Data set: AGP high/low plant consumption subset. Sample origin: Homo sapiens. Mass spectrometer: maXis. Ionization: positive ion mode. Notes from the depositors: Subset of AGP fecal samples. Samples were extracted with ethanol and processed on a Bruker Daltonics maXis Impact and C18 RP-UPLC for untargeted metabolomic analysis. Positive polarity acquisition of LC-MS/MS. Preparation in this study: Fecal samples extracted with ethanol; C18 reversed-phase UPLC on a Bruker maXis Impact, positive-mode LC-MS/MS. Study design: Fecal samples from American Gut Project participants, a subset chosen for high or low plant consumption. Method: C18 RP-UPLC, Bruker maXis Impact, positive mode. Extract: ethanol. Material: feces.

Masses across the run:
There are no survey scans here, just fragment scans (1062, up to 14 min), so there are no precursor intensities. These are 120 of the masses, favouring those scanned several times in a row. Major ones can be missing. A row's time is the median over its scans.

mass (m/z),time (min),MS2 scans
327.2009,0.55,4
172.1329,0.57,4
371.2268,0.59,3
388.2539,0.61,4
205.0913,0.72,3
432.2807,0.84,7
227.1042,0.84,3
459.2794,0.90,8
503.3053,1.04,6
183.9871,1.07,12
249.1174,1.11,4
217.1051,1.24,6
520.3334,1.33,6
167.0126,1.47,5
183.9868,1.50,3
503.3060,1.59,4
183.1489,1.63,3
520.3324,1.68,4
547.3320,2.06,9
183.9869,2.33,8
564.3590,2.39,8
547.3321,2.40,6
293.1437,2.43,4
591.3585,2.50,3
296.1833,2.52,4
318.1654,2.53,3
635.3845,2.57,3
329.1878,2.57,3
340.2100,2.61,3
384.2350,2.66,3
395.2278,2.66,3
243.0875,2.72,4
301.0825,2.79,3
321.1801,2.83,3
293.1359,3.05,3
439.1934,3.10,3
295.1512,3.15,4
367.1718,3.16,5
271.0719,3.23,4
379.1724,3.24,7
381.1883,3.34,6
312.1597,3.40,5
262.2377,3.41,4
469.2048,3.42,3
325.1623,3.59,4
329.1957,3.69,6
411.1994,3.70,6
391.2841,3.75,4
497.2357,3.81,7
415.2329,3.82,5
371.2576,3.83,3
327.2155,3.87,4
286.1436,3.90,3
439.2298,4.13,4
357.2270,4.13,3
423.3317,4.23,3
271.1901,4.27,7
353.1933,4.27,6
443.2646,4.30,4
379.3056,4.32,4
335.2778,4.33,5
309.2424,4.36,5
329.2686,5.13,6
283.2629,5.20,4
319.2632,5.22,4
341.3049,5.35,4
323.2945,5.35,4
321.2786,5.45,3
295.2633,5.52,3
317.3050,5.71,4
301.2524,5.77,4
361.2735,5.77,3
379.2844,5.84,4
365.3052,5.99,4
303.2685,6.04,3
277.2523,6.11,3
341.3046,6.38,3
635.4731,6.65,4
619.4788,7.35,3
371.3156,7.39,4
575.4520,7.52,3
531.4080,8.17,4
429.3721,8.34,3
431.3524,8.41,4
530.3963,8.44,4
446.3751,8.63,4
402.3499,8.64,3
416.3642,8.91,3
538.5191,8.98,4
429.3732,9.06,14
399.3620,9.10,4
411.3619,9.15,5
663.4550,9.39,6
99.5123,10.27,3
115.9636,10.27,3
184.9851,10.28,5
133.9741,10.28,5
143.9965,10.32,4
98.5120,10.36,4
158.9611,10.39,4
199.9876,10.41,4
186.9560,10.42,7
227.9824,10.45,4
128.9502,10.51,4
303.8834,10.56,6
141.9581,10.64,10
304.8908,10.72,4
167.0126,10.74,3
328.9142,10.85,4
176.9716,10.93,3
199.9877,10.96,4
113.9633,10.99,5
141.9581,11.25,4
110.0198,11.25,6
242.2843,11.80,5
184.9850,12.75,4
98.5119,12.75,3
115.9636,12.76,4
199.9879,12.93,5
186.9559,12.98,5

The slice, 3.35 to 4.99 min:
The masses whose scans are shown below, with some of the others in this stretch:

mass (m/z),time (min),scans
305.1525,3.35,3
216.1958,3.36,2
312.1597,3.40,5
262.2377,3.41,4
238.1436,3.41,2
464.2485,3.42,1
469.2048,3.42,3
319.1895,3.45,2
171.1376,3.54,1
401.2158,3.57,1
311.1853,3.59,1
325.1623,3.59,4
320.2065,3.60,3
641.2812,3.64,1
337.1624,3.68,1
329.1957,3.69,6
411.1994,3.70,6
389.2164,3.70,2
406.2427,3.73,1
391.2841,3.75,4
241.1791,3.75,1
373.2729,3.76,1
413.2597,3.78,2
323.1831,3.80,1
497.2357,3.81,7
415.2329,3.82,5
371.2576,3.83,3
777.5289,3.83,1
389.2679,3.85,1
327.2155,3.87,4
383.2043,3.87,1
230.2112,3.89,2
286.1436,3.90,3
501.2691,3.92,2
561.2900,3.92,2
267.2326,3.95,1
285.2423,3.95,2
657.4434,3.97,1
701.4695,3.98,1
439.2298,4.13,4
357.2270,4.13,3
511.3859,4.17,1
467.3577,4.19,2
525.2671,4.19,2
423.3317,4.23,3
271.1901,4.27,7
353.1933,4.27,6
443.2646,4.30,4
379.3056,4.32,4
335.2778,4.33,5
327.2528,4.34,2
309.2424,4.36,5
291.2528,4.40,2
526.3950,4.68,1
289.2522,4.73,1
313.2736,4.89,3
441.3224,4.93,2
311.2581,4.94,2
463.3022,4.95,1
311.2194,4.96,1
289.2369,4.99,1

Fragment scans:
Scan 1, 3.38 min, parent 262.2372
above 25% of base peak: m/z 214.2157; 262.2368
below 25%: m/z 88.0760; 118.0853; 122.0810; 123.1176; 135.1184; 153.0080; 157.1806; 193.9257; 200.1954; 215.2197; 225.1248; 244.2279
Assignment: Ion C14H32NO3+, likely [M+H]+ of C14H31NO3; structure open. This scan alone may not settle the call.
Assigned peaks: m/z 262.2368 C14H32NO3+ (precursor); m/z 214.2157 C13H28NO+ loss of CH4O2; m/z 122.0810 C4H12NO3+; m/z 118.0853 C5H12NO2+; m/z 88.0760 C4H10NO+

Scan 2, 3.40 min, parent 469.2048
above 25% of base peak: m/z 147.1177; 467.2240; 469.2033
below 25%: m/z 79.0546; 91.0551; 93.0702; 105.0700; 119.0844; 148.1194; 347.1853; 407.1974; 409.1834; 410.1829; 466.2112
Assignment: The ion is C21H34NaO10+. Another ion of the same compound would help confirm this.

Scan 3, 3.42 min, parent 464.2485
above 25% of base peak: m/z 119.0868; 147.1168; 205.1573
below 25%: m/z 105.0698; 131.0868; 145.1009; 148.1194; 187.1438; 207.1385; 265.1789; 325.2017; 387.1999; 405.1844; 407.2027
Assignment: Ion C21H38NO10+, likely [M+NH4]+ of C21H34O10; structure open.
Assigned peaks: m/z 387.1999 C19H31O8+ loss of C2H7NO2; m/z 325.2017 C18H29O5+; m/z 265.1789 C16H25O3+; m/z 207.1385 C13H19O2+; m/z 205.1573 C14H21O+; m/z 147.1168 C11H15+; m/z 145.1009 C11H13+; m/z 105.0698 C8H9+

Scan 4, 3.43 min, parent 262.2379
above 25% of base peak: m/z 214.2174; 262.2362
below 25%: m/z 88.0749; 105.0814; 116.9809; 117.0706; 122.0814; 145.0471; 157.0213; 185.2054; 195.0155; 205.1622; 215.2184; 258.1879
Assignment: Best ion formula, uncertain: C14H32NO3+. This scan alone may not settle the call.

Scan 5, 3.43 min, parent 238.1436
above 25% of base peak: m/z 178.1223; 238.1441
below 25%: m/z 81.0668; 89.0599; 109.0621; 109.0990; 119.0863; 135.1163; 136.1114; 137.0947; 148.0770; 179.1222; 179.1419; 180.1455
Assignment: Ion C13H20NO3+, likely [M+H]+ of C13H19NO3; structure open. This scan alone may not settle the call.
Assigned peaks: m/z 238.1441 C13H20NO3+ (precursor); m/z 179.1419 C12H19O+ loss of CHNO2; m/z 178.1223 C11H16NO+ loss of C2H4O2; m/z 136.1114 C9H14N+; m/z 135.1163 C10H15+; m/z 119.0863 C9H11+

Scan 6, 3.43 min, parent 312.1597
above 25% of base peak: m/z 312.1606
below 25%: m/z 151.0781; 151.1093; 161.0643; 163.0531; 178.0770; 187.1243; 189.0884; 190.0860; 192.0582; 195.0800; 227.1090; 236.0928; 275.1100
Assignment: Best ion formula, uncertain: C19H22NO3+.

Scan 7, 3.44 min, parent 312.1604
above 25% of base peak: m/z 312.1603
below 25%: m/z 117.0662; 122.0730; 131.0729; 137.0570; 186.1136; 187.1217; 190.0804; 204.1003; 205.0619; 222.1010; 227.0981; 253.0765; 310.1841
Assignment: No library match. No confident formula. Fragments with one fitting formula: 117.0662 C4H9N2O2+.

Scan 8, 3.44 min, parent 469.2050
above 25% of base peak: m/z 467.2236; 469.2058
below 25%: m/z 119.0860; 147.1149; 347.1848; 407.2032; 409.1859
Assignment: Elutes with scan 3, and the two masses fit one molecule, C21H34O10, as [M+NH4]+ there and [M+Na]+ here. The ion is then C21H34NaO10+.

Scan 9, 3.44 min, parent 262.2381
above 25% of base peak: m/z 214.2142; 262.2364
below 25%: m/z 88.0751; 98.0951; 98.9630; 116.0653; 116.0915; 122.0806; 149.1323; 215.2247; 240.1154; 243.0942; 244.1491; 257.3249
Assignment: Best ion formula, uncertain: C14H32NO3+. This scan alone may not settle the call.

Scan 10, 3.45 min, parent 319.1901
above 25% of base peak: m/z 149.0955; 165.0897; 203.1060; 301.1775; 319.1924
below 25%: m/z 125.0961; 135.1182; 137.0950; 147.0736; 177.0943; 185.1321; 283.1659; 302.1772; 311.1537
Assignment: Ion C19H27O4+, likely [M+H]+ of C19H26O4; structure open.
Assigned peaks: m/z 319.1924 C19H27O4+ (precursor); m/z 203.1060 C13H15O2+; m/z 185.1321 C14H17+; m/z 165.0897 C10H13O2+; m/z 149.0955 C10H13O+; m/z 137.0950 C9H13O+; m/z 125.0961 C8H13O+

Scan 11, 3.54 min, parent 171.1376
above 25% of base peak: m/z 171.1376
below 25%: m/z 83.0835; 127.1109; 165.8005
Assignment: Ion C10H19O2+, likely [M+H]+ of C10H18O2; structure open.
Possible structures for C10H18O2 [M+H]+ (probability): 2,5-bis(ethenoxy)hexane, C=COC(C)CCC(C)OC=C: 0.10; not listed: 0.90
Assigned peaks: m/z 171.1376 C10H19O2+ (precursor); m/z 127.1109 C8H15O+ loss of C2H4O

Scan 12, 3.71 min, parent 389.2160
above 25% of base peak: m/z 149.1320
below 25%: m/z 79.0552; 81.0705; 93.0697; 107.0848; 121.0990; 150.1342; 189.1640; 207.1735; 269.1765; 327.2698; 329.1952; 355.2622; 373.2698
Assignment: Ion C19H33O8+, likely [M+H]+ of C19H32O8; structure open.
Assigned peaks: m/z 329.1952 C17H29O6+ loss of C2H4O2; m/z 207.1735 C14H23O+; m/z 189.1640 C14H21+; m/z 149.1320 C11H17+; m/z 107.0848 C8H11+; m/z 93.0697 C7H9+; m/z 81.0705 C6H9+

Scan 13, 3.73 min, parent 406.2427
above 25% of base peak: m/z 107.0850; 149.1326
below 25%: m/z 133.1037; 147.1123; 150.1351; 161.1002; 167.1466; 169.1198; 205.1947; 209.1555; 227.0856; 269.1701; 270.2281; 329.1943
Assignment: Comes out with scan 12, and the two masses fit one molecule, C19H32O8, as [M+H]+ there and [M+NH4]+ here. That would make the ion C19H36NO8+.
Assigned peaks: m/z 329.1943 C17H29O6+ loss of C2H7NO2; m/z 205.1947 C15H25+; m/z 149.1326 C11H17+; m/z 107.0850 C8H11+

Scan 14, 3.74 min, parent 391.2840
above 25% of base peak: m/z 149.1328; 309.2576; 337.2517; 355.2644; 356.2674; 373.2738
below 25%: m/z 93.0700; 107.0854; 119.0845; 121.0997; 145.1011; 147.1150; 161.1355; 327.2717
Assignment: Ion C24H39O4+, likely [M+H]+ of C24H38O4; structure open.
Possible structures for C24H38O4 [M+H]+ (probability): 12-Ketolithocholic acid, CC(CCC(=O)O)C1CCC2C3CCC4CC(O)CCC4(C)C3CC(=O)C12C: 0.21; 3beta-Hydroxy-11-oxo-5beta-cholan-24-oic Acid, CC(CCC(=O)O)C1CCC2C3CCC4CC(O)CCC4(C)C3C(=O)CC12C: 0.06; 3a,7k-chenodeoxy-cholic-acid, CC(CCC(=O)O)C1CCC2C3C(=O)CC4CC(O)CCC4(C)C3CCC12C: 0.06; 7beta-Hydroxy-12-oxo-5beta-cholan-24-oic Acid, CC(CCC(=O)O)C1CCC2C3C(O)CC4CCCCC4(C)C3CC(=O)C12C: 0.03; not listed: 0.64
Assigned peaks: m/z 373.2738 C24H37O3+ loss of H2O; m/z 337.2517 C24H33O+ loss of 3 H2O; m/z 309.2576 C23H33+; m/z 149.1328 C11H17+; m/z 145.1011 C11H13+; m/z 119.0845 C9H11+; m/z 107.0854 C8H11+; m/z 93.0700 C7H9+

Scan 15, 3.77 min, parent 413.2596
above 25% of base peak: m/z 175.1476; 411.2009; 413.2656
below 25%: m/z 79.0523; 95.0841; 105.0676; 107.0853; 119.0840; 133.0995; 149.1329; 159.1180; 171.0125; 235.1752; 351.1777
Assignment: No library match. No confident formula. Fragments with one fitting formula: 107.0853 C8H11+.

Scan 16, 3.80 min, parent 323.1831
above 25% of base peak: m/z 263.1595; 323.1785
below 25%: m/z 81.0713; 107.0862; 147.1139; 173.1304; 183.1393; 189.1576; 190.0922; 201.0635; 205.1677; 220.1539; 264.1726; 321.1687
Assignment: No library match. No confident formula.

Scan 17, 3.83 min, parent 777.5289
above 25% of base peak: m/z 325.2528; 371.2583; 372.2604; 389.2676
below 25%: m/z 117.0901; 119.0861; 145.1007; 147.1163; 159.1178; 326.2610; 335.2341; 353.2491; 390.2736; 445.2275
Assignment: The ion is C48H73O8+.
Assigned peaks: m/z 389.2676 C24H37O4+; m/z 371.2583 C24H35O3+; m/z 326.2610 C23H34O+•; m/z 325.2528 C23H33O+; m/z 147.1163 C11H15+; m/z 145.1007 C11H13+; m/z 119.0861 C9H11+; m/z 117.0901 C6H13O2+

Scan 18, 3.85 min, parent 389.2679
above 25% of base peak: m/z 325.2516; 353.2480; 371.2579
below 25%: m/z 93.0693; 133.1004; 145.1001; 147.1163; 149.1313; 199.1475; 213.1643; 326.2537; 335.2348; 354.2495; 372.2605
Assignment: The ion is C24H37O4+.
Assigned peaks: m/z 371.2579 C24H35O3+ loss of H2O; m/z 353.2480 C24H33O2+ loss of 2 H2O; m/z 335.2348 C24H31O+ loss of 3 H2O; m/z 325.2516 C23H33O+ loss of CH2O2 + H2O; m/z 213.1643 C16H21+; m/z 199.1475 C15H19+; m/z 149.1313 C11H17+; m/z 147.1163 C11H15+; m/z 145.1001 C11H13+; m/z 133.1004 C10H13+; m/z 93.0693 C7H9+

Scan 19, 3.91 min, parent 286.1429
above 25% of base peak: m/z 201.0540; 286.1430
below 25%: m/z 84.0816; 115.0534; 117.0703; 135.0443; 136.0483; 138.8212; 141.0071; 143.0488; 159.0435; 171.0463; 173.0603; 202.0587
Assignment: The ion is C17H20NO3+.
Assigned peaks: m/z 286.1430 C17H20NO3+ (precursor); m/z 201.0540 C12H9O3+ loss of C5H11N; m/z 173.0603 C11H9O2+; m/z 159.0435 C10H7O2+; m/z 143.0488 C10H7O+; m/z 135.0443 C8H7O2+; m/z 117.0703 C9H9+; m/z 115.0534 C9H7+; m/z 84.0816 C5H10N+

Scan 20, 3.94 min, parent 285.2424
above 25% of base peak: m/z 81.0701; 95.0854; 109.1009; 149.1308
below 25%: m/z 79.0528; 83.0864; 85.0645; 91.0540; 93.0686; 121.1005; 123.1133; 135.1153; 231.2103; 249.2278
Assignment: Best ion formula, uncertain: C17H33O3+. Another ion of the same compound would help confirm this.
Assigned peaks: m/z 231.2103 C17H27+ loss of 3 H2O; m/z 121.1005 C9H13+; m/z 109.1009 C8H13+; m/z 95.0854 C7H11+; m/z 91.0540 C7H7+; m/z 85.0645 C5H9O+; m/z 81.0701 C6H9+

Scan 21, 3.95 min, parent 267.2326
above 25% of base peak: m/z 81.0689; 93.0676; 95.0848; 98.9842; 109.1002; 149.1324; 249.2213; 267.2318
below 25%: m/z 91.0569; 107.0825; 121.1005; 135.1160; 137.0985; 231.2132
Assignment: Best ion formula, uncertain: C17H31O2+.

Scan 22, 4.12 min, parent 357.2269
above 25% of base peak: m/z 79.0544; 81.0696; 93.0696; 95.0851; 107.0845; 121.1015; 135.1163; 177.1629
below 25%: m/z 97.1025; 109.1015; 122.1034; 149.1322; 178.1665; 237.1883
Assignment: Ion C19H33O6+, likely [M+H]+ of C19H32O6; structure open.
Assigned peaks: m/z 177.1629 C13H21+; m/z 149.1322 C11H17+; m/z 135.1163 C10H15+; m/z 121.1015 C9H13+; m/z 109.1015 C8H13+; m/z 107.0845 C8H11+; m/z 95.0851 C7H11+; m/z 93.0696 C7H9+; m/z 81.0696 C6H9+; m/z 79.0544 C6H7+

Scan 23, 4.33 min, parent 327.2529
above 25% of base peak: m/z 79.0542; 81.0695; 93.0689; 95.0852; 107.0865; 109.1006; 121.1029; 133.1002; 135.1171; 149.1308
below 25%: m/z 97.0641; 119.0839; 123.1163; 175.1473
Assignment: Ion C19H35O4+, likely [M+H]+ of C19H34O4; structure open.
Assigned peaks: m/z 175.1473 C13H19+; m/z 135.1171 C10H15+; m/z 133.1002 C10H13+; m/z 123.1163 C9H15+; m/z 109.1006 C8H13+; m/z 97.0641 C6H9O+; m/z 95.0852 C7H11+; m/z 93.0689 C7H9+; m/z 81.0695 C6H9+; m/z 79.0542 C6H7+

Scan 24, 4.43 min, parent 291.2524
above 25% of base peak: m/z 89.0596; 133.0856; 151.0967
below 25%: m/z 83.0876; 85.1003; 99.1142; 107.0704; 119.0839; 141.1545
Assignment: Ion C16H35O4+, likely [M+H]+ of C16H34O4; structure open.
Assigned peaks: m/z 151.0967 C6H15O4+; m/z 107.0704 C4H11O3+; m/z 85.1003 C6H13+

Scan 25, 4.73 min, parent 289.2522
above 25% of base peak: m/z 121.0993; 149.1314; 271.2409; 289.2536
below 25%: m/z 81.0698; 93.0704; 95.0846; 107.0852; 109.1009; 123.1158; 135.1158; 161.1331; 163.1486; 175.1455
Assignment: The ion is C20H33O+.
Assigned peaks: m/z 289.2536 C20H33O+ (precursor); m/z 271.2409 C20H31+ loss of H2O; m/z 163.1486 C12H19+; m/z 161.1331 C12H17+; m/z 149.1314 C11H17+; m/z 135.1158 C10H15+; m/z 123.1158 C9H15+; m/z 109.1009 C8H13+; m/z 107.0852 C8H11+; m/z 95.0846 C7H11+; m/z 93.0704 C7H9+; m/z 81.0698 C6H9+

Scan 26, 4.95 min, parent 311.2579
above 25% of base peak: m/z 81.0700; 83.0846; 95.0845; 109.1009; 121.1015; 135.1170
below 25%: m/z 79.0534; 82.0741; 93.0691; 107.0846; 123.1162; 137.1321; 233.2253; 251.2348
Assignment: The ion is C19H35O3+. Likely class: Fatty Acyls.
Assigned peaks: m/z 233.2253 C17H29+ loss of C2H6O3; m/z 137.1321 C10H17+; m/z 135.1170 C10H15+; m/z 123.1162 C9H15+; m/z 121.1015 C9H13+; m/z 109.1009 C8H13+; m/z 107.0846 C8H11+; m/z 95.0845 C7H11+; m/z 93.0691 C7H9+; m/z 83.0846 C6H11+; m/z 81.0700 C6H9+; m/z 79.0534 C6H7+

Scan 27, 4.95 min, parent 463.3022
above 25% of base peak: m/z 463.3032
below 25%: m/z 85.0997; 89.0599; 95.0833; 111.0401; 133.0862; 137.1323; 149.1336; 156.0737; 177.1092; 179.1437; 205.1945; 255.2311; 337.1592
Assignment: Ion C25H44NaO6+, likely [M+Na]+ of C25H44O6; structure open. Likely class: Benzene and substituted derivatives. Another ion of the same compound would help confirm this.
Assigned peaks: m/z 463.3032 C25H44NaO6+ (precursor); m/z 255.2311 C16H31O2+; m/z 205.1945 C15H25+; m/z 137.1323 C10H17+

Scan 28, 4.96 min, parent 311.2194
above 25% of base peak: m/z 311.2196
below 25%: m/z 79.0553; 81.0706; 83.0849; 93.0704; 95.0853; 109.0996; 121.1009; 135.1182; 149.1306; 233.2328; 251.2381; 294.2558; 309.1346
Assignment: [M+Na]+ of C16H32O4; a weak lead is Diethylene glycol monolaurate, CCCCCCCCCCCC(=O)OCCOCCO or something close to it. Another ion of the same compound would help confirm this.
Assigned peaks: m/z 311.2196 C16H32NaO4+ (precursor); m/z 121.1009 C9H13+; m/z 95.0853 C7H11+; m/z 93.0704 C7H9+; m/z 83.0849 C6H11+; m/z 81.0706 C6H9+

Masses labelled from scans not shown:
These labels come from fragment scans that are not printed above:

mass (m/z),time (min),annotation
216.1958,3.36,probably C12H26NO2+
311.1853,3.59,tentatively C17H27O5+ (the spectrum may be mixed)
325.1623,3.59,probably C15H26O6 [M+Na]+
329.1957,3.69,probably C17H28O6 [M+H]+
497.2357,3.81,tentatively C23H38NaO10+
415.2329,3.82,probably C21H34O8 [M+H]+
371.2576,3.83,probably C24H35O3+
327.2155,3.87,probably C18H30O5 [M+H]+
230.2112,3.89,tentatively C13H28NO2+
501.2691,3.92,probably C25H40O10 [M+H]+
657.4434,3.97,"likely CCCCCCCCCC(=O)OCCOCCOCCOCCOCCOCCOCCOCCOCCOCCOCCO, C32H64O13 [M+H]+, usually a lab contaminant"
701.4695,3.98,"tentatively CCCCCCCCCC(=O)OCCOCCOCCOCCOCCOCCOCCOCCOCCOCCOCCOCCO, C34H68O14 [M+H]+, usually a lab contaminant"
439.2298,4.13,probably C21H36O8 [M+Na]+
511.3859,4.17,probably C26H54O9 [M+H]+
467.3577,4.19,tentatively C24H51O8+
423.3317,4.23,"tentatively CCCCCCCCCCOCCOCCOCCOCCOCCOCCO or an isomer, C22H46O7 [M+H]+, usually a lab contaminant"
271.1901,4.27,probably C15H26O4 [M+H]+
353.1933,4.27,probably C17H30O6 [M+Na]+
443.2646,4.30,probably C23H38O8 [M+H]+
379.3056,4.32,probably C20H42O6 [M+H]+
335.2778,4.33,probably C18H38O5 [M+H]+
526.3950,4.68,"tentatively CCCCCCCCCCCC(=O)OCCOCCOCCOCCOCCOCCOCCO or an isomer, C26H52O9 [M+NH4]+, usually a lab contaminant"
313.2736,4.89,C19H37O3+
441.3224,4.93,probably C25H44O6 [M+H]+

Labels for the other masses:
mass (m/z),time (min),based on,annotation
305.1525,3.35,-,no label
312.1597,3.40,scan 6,tentatively C19H22NO3+
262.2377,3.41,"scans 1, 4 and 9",probably C14H31NO3 [M+H]+
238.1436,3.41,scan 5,probably C13H19NO3 [M+H]+
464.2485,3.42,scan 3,probably C21H34O10 [M+NH4]+
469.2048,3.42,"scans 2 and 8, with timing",probably [M+Na]+ of the molecule that gives 464.2485 (C21H34O10)
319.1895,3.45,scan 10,probably C19H26O4 [M+H]+
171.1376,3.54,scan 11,probably C10H18O2 [M+H]+
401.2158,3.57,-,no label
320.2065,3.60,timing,probably [M+NH4]+ of the molecule that gives 325.1623 (C15H26O6)
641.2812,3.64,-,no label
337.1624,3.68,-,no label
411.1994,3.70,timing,probably [M+Na]+ of the molecule that gives 389.2164 (C19H32O8)
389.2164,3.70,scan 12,probably C19H32O8 [M+H]+
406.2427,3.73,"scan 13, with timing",probably [M+NH4]+ of the molecule that gives 389.2164 (C19H32O8)
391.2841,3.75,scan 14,probably C24H38O4 [M+H]+
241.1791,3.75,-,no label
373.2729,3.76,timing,probably [M+H-H2O]+ of the molecule that gives 391.2841 (C24H38O4)
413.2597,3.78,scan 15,no label
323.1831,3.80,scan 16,no label
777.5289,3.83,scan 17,C48H73O8+
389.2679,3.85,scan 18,C24H37O4+
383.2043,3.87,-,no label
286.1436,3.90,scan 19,C17H20NO3+
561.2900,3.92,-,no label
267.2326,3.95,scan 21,tentatively C17H31O2+
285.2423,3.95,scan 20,tentatively C17H33O3+
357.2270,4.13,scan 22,probably C19H32O6 [M+H]+
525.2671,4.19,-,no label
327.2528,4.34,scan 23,probably C19H34O4 [M+H]+
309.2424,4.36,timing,probably [M+H-H2O]+ of the molecule that gives 327.2528 (C19H34O4)
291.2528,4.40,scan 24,probably C16H34O4 [M+H]+
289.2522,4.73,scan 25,C20H33O+
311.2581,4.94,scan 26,C19H35O3+
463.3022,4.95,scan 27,probably C25H44O6 [M+Na]+
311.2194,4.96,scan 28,"tentatively Diethylene glycol monolaurate or an isomer, C16H32O4 [M+Na]+, usually a lab contaminant"
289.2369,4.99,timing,"probably [M+H]+ of the molecule that gives 311.2194 (tentatively Diethylene glycol monolaurate or an isomer), usually a lab contaminant"

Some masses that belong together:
- At 3.42 min, 2 masses probably come from one molecule, C21H34O10: 464.2485 [M+NH4]+ and 469.2048 [M+Na]+.
- At 3.59 min, 2 masses probably come from one molecule, C15H26O6: 325.1623 [M+Na]+ and 320.2065 [M+NH4]+.
- At 3.70 min, 3 masses probably come from one molecule, C19H32O8: 389.2164 [M+H]+, 411.1994 [M+Na]+ and 406.2427 [M+NH4]+.
- At 3.75 min, 2 masses probably come from one molecule, C24H38O4: 391.2841 [M+H]+ and 373.2729 [M+H-H2O]+.
- At 4.34 min, 2 masses probably come from one molecule, C19H34O4: 327.2528 [M+H]+ and 309.2424 [M+H-H2O]+.
- At 4.96 min, 2 masses probably come from one molecule, tentatively Diethylene glycol monolaurate or an isomer (C16H32O4), usually a lab contaminant: 311.2194 [M+Na]+ and 289.2369 [M+H]+.